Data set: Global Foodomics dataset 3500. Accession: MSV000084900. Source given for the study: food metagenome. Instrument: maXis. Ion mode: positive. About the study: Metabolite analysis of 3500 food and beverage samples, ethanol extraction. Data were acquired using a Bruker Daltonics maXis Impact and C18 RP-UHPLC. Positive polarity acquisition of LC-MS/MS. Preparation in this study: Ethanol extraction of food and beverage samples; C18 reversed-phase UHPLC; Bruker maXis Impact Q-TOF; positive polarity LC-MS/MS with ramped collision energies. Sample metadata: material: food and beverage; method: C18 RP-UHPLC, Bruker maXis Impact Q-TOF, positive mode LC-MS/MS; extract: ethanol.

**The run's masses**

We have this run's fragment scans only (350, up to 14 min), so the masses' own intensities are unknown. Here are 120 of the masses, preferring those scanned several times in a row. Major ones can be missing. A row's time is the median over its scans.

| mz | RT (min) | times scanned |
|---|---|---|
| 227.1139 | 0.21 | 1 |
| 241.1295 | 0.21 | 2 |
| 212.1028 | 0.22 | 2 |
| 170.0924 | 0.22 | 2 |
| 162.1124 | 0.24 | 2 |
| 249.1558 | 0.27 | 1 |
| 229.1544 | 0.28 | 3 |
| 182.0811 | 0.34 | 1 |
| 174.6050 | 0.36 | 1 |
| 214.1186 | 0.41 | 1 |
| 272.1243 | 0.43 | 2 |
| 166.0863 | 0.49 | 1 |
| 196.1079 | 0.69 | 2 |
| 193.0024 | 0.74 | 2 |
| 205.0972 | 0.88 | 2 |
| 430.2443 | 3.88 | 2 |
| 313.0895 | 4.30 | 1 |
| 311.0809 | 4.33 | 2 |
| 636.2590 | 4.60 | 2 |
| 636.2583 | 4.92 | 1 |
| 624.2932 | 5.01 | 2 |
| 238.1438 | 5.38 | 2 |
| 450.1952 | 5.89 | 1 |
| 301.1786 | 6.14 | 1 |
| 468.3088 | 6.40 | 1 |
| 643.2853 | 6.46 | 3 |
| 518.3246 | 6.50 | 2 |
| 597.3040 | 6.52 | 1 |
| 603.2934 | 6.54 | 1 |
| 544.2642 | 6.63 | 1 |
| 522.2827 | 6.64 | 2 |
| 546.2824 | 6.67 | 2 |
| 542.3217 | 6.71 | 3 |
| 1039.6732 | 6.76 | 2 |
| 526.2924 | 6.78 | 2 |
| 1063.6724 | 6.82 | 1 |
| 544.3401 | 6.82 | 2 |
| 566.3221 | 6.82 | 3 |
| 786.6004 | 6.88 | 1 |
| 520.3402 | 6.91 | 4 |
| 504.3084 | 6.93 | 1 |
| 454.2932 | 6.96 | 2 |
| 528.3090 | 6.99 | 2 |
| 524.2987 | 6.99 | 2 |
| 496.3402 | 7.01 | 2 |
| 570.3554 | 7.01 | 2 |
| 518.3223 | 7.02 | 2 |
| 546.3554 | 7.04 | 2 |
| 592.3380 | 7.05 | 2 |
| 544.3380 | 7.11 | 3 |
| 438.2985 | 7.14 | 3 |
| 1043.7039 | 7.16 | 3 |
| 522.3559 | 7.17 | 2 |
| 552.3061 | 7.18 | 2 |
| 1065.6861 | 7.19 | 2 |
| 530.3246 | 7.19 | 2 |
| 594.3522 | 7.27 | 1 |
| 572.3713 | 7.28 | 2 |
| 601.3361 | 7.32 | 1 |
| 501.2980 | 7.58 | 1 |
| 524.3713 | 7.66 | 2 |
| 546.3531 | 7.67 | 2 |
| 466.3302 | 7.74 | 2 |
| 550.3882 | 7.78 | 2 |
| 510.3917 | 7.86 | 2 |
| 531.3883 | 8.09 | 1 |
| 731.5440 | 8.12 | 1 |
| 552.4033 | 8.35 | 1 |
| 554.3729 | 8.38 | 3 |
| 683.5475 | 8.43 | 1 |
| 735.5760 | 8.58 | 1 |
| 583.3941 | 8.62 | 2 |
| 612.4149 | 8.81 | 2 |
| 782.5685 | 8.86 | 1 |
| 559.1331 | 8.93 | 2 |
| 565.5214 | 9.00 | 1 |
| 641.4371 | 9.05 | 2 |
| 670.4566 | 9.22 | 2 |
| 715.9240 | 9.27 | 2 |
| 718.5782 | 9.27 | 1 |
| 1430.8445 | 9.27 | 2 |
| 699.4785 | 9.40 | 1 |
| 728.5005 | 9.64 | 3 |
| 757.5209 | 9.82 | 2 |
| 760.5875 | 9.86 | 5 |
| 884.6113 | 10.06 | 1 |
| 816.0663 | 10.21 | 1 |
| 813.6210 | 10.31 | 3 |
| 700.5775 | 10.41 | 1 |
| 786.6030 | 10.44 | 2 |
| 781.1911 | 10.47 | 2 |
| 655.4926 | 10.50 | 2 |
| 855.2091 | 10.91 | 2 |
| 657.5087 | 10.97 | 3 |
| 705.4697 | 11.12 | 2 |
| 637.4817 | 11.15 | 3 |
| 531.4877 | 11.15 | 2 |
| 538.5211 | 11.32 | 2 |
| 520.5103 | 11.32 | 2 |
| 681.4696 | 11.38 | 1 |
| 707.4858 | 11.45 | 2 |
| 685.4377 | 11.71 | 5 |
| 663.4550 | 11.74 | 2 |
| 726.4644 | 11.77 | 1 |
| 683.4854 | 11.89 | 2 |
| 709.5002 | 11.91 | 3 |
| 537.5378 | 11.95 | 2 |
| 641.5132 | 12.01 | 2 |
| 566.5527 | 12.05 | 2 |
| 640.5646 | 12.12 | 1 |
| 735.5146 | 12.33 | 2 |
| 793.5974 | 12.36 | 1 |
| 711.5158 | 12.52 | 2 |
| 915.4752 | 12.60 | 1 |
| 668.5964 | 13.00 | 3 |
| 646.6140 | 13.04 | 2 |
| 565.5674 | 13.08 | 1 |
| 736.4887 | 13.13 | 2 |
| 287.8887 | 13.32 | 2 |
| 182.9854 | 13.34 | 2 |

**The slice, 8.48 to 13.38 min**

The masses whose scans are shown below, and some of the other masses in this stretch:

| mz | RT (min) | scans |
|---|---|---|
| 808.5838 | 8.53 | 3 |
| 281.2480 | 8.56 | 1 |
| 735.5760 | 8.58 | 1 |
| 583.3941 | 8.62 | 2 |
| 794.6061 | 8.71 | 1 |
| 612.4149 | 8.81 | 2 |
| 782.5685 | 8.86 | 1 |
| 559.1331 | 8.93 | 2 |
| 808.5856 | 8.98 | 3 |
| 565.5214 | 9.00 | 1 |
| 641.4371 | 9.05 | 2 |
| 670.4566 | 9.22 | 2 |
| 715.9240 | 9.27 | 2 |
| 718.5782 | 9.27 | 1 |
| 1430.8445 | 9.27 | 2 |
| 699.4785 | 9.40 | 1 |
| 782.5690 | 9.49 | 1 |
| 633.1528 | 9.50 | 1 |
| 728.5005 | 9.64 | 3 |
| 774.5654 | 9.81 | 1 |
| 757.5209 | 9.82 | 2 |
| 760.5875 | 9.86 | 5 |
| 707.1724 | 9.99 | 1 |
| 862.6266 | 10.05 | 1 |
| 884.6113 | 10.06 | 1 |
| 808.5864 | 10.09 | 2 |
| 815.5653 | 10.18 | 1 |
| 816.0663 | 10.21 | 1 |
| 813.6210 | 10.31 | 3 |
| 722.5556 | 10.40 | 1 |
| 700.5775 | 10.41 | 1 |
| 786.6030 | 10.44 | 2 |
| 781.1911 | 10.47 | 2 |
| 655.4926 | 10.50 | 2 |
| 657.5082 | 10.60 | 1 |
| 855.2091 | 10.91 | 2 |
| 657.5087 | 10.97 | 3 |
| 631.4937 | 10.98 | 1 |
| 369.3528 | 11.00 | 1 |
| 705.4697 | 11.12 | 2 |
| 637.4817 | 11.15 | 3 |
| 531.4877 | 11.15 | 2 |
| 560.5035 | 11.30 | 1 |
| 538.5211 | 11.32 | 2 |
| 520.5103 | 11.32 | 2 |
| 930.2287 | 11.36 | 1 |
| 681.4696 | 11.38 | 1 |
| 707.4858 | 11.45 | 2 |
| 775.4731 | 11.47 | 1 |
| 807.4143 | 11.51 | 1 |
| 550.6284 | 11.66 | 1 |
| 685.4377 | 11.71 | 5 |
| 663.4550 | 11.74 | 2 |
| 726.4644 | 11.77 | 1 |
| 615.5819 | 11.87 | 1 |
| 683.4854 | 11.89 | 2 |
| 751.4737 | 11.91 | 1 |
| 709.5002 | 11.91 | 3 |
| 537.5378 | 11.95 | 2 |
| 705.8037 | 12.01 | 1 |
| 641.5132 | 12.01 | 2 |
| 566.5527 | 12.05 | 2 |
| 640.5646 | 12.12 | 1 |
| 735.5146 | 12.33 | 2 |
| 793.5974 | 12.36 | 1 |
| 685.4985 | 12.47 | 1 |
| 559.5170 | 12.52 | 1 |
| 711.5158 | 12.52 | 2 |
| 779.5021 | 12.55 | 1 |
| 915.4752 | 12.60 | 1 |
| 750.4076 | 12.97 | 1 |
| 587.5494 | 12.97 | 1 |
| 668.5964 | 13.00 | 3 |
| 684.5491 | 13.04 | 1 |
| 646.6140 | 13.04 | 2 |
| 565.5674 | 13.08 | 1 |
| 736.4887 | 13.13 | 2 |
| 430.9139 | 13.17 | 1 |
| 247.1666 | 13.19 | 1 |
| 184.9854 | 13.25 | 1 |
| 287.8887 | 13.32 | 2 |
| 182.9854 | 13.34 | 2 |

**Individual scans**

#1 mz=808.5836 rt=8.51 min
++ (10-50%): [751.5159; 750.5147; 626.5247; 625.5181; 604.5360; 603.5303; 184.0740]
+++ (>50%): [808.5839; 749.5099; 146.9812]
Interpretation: Composition C44H84NNaO8P+; not identified further. Estimated probability 0.95. Likely class: Glycerophospholipids.

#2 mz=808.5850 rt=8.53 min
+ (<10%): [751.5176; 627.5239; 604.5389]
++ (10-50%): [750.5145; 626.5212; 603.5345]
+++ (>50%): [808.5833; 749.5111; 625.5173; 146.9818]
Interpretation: Likely formula C44H84NO8P ([M+Na]+, ion C44H84NNaO8P+). Estimated probability 0.71.

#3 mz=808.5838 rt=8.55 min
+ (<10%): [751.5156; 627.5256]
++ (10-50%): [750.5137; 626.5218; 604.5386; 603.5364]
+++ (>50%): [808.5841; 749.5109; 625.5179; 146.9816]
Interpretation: Likely formula C44H84NO8P ([M+Na]+, ion C44H84NNaO8P+). Estimated probability 0.71.

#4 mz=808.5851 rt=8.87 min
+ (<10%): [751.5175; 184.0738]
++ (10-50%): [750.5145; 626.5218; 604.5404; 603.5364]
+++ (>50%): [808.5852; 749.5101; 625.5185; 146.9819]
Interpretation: Likely formula C44H84NO8P ([M+Na]+, ion C44H84NNaO8P+). Estimated probability 0.71.

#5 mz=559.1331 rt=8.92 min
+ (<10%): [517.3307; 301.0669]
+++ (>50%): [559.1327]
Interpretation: Likely siloxane background ion. A better scan would help confirm this. Estimated probability 0.93.

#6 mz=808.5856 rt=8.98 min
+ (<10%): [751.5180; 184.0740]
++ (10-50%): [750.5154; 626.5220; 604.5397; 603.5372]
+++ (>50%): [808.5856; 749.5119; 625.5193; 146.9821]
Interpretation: Likely formula C44H84NO8P ([M+Na]+, ion C44H84NNaO8P+). Estimated probability 0.71.

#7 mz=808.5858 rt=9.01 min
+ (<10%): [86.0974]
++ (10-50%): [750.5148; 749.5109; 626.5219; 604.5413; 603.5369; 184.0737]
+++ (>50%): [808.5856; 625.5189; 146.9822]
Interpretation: Likely formula C44H84NO8P ([M+Na]+, ion C44H84NNaO8P+). Estimated probability 0.70. Likely class: Glycerophospholipids.

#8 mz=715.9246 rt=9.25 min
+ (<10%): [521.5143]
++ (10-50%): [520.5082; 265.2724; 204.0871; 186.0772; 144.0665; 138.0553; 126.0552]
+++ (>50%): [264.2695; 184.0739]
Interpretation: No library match. No formula scored well. Low-mass fragments fit 144.0665 C6H10NO3+, 138.0553 C7H8NO2+, 126.0552 C6H8NO2+.

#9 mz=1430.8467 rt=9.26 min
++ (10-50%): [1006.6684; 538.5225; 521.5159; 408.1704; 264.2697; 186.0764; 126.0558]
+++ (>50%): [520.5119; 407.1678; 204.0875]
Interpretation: Likely formula C68H123N3O28 ([M+H]+, ion C68H124N3O28+). Estimated probability 0.98.
Candidates for C68H123N3O28 [M+H]+, with the chance of each: Forssman d18:1/16:0, CCCCCCCCCCCCCC=CC(O)C(COC1OC(CO)C(OC2OC(CO)C(OC3OC(CO)C(O)C(OC4OC(CO)C(O)C(OC5OC(CO)C(O)C(O)C5NC(C)=O)C4NC(C)=O)C3O)C(O)C2O)C(O)C1O)NC(=O)CCCCCCCCCCCCCCC 19% | i-Forssman d18:1/16:0, CCCCCCCCCCCCCC=CC(O)C(COC1OC(CO)C(OC2OC(CO)C(O)C(OC3OC(CO)C(O)C(OC4OC(CO)C(O)C(OC5OC(CO)C(O)C(O)C5NC(C)=O)C4NC(C)=O)C3O)C2O)C(O)C1O)NC(=O)CCCCCCCCCCCCCCC 17% | CCCCCCCCCCCCCC=CC(O)C(COC1OC(CO)C(OC2OC(CO)C(OC3OC(CO)C(O)C(OC4OC(COC5OC(CO)C(O)C(O)C5NC(C)=O)C(O)C(O)C4NC(C)=O)C3O)C(O)C2O)C(O)C1O)NC(=O)CCCCCCCCCCCCCCC 4% | something else 60%

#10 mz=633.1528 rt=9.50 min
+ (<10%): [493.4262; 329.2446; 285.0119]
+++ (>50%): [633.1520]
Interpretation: Likely siloxane background ion. A better scan would help confirm this. Estimated probability 0.93.

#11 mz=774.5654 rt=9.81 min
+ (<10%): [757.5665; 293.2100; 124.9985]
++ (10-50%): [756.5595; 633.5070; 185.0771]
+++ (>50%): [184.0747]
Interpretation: Composition C42H81NO9P+; not identified further. A better scan would help confirm this.

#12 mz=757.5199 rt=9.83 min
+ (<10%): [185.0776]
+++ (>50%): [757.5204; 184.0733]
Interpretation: Ion formula probably C41H75NO9P+. The selected precursor is its M+1 isotope peak. Estimated probability 0.77.

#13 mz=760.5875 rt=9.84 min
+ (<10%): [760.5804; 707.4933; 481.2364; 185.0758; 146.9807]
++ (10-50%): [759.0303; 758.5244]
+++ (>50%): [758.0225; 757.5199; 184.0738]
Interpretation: Lipid PC 34:1 (C42H82NO8P, [M+H]+); chains and positions are not fixed. Some main peaks are unassigned, so the spectrum may be mixed.

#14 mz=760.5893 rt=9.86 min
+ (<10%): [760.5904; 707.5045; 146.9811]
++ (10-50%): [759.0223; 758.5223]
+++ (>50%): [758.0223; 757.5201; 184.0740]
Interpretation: Lipid PC 34:1 (C42H82NO8P, [M+H]+); chains and positions are not fixed. Some main peaks are unassigned, so the spectrum may be mixed.

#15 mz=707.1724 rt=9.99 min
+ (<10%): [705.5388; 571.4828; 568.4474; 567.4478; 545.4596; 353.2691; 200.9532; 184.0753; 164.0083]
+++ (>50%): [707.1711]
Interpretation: Likely siloxane background ion. A better scan would help confirm this. Estimated probability 0.93.

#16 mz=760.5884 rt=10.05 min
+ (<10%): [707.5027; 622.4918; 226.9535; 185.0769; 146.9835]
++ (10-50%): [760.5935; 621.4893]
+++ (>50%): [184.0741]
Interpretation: Likely formula C42H82NO8P ([M+H]+, ion C42H83NO8P+). Estimated probability 0.91. Likely class: Glycerophospholipids.

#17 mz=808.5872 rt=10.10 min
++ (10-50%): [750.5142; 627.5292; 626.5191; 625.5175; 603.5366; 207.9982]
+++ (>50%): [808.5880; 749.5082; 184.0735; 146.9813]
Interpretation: Ion formula probably C44H84NNaO8P+. Another ion of the same compound would help confirm this. Estimated probability 0.74.

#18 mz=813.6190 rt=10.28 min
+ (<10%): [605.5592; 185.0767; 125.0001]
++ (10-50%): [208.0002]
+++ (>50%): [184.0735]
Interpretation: Probably PC 38:3, C46H86NO8P, as [M+H]+. The selected precursor is its M+1 isotope peak. Estimated probability 0.88.

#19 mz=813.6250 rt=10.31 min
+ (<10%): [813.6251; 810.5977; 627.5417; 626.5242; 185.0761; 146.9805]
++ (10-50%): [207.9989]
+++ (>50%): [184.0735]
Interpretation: Probably PC 38:3, C46H86NO8P, as [M+H]+. The selected precursor is its M+1 isotope peak. Estimated probability 0.71.

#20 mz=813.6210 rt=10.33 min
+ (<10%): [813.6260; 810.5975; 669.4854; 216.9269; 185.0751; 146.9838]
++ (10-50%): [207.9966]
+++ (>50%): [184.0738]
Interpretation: Lipid PC 38:3 (C46H86NO8P, [M+H]+); chains and positions are not fixed. The selected precursor is its M+1 isotope peak. Estimated probability 0.92.

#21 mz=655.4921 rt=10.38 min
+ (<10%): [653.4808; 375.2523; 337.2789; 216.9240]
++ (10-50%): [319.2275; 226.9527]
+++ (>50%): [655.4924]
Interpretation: Ion formula probably C39H68NaO6+. A better scan would help confirm this.

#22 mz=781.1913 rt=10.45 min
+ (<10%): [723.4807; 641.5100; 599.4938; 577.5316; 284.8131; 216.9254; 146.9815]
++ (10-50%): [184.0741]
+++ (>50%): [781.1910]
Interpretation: Likely siloxane background ion. A better scan would help confirm this. Estimated probability 0.93.

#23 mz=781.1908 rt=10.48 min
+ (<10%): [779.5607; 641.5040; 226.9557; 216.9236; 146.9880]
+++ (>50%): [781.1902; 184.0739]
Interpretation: Likely siloxane background ion. A better scan would help confirm this. Estimated probability 0.93.

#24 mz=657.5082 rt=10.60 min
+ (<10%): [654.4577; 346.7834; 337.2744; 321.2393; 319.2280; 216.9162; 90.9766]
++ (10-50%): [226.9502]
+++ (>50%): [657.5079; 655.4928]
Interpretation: Ion formula probably C39H70NaO6+.

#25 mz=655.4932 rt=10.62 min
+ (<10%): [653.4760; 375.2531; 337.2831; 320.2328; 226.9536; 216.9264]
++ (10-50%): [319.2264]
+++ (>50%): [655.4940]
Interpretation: Ion formula probably C39H68NaO6+. A better scan would help confirm this. Estimated probability 0.64.

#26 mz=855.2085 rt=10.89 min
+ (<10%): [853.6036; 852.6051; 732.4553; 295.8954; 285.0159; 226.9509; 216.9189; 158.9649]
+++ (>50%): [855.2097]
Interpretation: Likely siloxane background ion. A better scan would help confirm this. Estimated probability 0.93.

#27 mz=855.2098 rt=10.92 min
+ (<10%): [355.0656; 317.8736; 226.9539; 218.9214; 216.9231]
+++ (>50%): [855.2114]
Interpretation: Likely siloxane background ion. A better scan would help confirm this. Estimated probability 0.93.

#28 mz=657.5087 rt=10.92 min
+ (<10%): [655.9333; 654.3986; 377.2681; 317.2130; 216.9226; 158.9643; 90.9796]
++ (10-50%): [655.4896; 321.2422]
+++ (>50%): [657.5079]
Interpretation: Ion formula probably C39H70NaO6+.

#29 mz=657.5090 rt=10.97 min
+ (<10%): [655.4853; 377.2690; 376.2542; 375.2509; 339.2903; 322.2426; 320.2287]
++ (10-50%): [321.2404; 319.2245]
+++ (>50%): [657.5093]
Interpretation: Likely formula C39H70O6 ([M+Na]+, ion C39H70NaO6+). Estimated probability 0.98.

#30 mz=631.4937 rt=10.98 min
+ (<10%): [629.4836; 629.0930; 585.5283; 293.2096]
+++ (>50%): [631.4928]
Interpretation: Composition C37H68NaO6+; not identified further. A better scan would help confirm this.

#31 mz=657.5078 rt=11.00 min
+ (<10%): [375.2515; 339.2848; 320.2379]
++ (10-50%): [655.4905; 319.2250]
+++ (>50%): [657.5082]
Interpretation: Ion formula probably C39H70NaO6+.

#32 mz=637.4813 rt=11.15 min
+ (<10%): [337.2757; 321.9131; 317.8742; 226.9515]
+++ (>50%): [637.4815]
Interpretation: Ion formula probably C39H66NaO5+. A better scan would help confirm this.

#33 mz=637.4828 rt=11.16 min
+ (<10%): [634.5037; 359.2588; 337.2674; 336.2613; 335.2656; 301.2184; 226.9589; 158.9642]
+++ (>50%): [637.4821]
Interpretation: Ion formula probably C39H66NaO5+. A better scan would help confirm this.

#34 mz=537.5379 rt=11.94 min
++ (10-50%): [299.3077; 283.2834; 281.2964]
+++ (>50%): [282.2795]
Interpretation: [M+H]+ of C34H68N2O2; a weak lead is N-[2-(hexadecanoylamino)ethyl]hexadecanamide, CCCCCCCCCCCCCCCC(=O)NCCNC(=O)CCCCCCCCCCCCCCC or something close to it. A better scan would help confirm this. Estimated probability 0.60.

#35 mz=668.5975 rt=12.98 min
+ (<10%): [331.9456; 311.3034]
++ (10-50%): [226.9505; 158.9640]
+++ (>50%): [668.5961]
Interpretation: Composition C42H79NNaO3+; not identified further. Another ion of the same compound would help confirm this.

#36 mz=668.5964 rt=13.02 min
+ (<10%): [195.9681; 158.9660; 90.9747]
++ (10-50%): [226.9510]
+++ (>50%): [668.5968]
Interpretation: Composition C42H79NNaO3+; not identified further. Another ion of the same compound would help confirm this.

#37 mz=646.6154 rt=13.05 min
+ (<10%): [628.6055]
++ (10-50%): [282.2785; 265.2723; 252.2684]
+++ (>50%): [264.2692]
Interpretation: ceramide; Cer 18:1;O2/24:2; C42H79NO3; [M+H]+. Double-bond positions are not determined.

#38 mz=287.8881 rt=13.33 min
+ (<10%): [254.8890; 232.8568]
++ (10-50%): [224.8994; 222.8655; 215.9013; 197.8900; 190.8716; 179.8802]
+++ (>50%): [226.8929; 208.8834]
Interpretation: Likely inorganic or metal-containing ion. Estimated probability 0.80.

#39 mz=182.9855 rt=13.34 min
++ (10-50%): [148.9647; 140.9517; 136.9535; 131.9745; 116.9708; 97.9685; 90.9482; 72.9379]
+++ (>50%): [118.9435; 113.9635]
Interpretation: Likely inorganic or metal-containing ion. Estimated probability 0.80.

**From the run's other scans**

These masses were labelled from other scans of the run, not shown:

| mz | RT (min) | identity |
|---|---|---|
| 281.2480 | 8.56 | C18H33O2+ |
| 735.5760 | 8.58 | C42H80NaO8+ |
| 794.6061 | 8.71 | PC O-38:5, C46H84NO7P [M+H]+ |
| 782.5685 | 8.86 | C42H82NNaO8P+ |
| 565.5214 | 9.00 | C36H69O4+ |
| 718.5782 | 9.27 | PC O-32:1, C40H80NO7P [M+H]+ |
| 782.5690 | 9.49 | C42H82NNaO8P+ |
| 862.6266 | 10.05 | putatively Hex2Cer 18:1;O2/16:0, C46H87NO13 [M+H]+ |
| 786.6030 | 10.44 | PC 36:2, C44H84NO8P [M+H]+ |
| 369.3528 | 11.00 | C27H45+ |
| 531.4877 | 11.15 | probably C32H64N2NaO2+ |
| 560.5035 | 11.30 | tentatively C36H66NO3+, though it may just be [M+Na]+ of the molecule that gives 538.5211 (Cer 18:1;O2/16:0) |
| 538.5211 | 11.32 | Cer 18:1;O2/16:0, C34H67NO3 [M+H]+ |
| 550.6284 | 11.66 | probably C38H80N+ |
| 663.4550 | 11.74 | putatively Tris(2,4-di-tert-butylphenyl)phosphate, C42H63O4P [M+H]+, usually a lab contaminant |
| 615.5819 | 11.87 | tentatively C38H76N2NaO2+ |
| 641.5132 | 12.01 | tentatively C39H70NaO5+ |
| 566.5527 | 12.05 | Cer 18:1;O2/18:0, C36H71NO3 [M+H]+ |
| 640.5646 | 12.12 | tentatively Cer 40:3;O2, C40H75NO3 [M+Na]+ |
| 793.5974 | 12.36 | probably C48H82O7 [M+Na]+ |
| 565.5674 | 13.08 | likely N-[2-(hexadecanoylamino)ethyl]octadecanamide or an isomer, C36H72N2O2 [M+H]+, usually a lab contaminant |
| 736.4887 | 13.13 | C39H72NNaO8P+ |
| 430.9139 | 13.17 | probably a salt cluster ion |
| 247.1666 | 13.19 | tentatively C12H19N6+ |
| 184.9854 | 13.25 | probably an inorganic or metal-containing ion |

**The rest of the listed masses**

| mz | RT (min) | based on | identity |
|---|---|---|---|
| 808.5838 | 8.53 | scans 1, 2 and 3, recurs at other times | probably C44H84NO8P [M+Na]+ (perhaps background, or a peak's tail) |
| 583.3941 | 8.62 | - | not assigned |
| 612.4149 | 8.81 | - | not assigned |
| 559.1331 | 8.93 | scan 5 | probably a siloxane background ion |
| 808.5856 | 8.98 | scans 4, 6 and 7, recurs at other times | probably C44H84NO8P [M+Na]+ (perhaps background, or a peak's tail) |
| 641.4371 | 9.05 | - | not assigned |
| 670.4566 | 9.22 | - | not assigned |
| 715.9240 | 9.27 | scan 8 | not assigned |
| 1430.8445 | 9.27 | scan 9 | probably C68H123N3O28 [M+H]+ |
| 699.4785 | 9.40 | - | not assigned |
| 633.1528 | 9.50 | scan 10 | probably a siloxane background ion |
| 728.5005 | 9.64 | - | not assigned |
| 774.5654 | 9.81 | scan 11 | probably C42H81NO9P+ |
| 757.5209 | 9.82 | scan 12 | perhaps an isotope peak of C41H75NO9P+ |
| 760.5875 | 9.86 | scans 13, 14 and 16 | likely PC 34:1, C42H82NO8P [M+H]+ (the spectrum may be mixed) |
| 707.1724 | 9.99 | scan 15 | probably a siloxane background ion |
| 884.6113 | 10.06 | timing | probably [M+Na]+ of the molecule that gives 862.6266 (putatively Hex2Cer 18:1;O2/16:0) |
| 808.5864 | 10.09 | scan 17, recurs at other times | tentatively C44H84NNaO8P+ (perhaps background, or a peak's tail) |
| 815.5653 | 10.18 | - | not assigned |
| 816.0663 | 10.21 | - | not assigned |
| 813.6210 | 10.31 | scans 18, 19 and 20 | perhaps an isotope peak of C46H87NO8P+ |
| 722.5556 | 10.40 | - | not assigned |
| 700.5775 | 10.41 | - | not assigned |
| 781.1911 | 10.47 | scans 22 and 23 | probably a siloxane background ion |
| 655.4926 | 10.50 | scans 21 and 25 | tentatively C39H68NaO6+ |
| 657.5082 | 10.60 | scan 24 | tentatively C39H70NaO6+ |
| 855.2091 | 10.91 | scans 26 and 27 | probably a siloxane background ion |
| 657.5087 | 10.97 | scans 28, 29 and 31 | probably C39H70O6 [M+Na]+ |
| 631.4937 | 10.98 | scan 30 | probably C37H68NaO6+ |
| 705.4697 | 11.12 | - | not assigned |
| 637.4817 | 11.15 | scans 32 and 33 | tentatively C39H66NaO5+ |
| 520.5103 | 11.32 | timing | probably [M+H-H2O]+ of the molecule that gives 538.5211 (Cer 18:1;O2/16:0) |
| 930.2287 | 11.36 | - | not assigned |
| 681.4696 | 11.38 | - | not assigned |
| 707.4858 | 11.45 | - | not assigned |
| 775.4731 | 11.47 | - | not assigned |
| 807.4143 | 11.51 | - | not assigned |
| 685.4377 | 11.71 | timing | probably [M+Na]+ of the molecule that gives 663.4550 (putatively Tris(2,4-di-tert-butylphenyl)phosphate), usually a lab contaminant |
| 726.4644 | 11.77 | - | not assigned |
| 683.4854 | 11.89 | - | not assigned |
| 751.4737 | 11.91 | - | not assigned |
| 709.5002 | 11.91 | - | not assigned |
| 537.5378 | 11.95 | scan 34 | tentatively N-[2-(hexadecanoylamino)ethyl]hexadecanamide or an isomer, C34H68N2O2 [M+H]+, usually a lab contaminant |
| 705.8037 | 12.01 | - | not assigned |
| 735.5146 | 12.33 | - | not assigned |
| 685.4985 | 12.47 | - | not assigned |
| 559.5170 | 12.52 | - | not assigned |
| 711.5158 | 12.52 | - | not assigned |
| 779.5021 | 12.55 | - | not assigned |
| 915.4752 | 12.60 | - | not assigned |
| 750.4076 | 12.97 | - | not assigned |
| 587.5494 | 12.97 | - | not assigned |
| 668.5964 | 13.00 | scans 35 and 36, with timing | probably [M+Na]+ of the molecule that gives 646.6140 (Cer 18:1;O2/24:2) |
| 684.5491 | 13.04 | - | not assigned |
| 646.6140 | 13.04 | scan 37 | Cer 18:1;O2/24:2, C42H79NO3 [M+H]+ |
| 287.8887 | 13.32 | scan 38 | probably an inorganic or metal-containing ion |
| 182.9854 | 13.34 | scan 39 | probably an inorganic or metal-containing ion |

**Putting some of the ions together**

- At 10.05 min, 2 masses probably come from one molecule, putatively Hex2Cer 18:1;O2/16:0 (C46H87NO13): 862.6266 [M+H]+ and 884.6113 [M+Na]+.
- At 11.32 min, 2 masses probably come from one molecule, Cer 18:1;O2/16:0 (C34H67NO3): 538.5211 [M+H]+ and 520.5103 [M+H-H2O]+.
- At 11.74 min, 2 masses probably come from one molecule, putatively Tris(2,4-di-tert-butylphenyl)phosphate (C42H63O4P), usually a lab contaminant: 663.4550 [M+H]+ and 685.4377 [M+Na]+.
- At 13.04 min, 2 masses probably come from one molecule, Cer 18:1;O2/24:2 (C42H79NO3): 646.6140 [M+H]+ and 668.5964 [M+Na]+.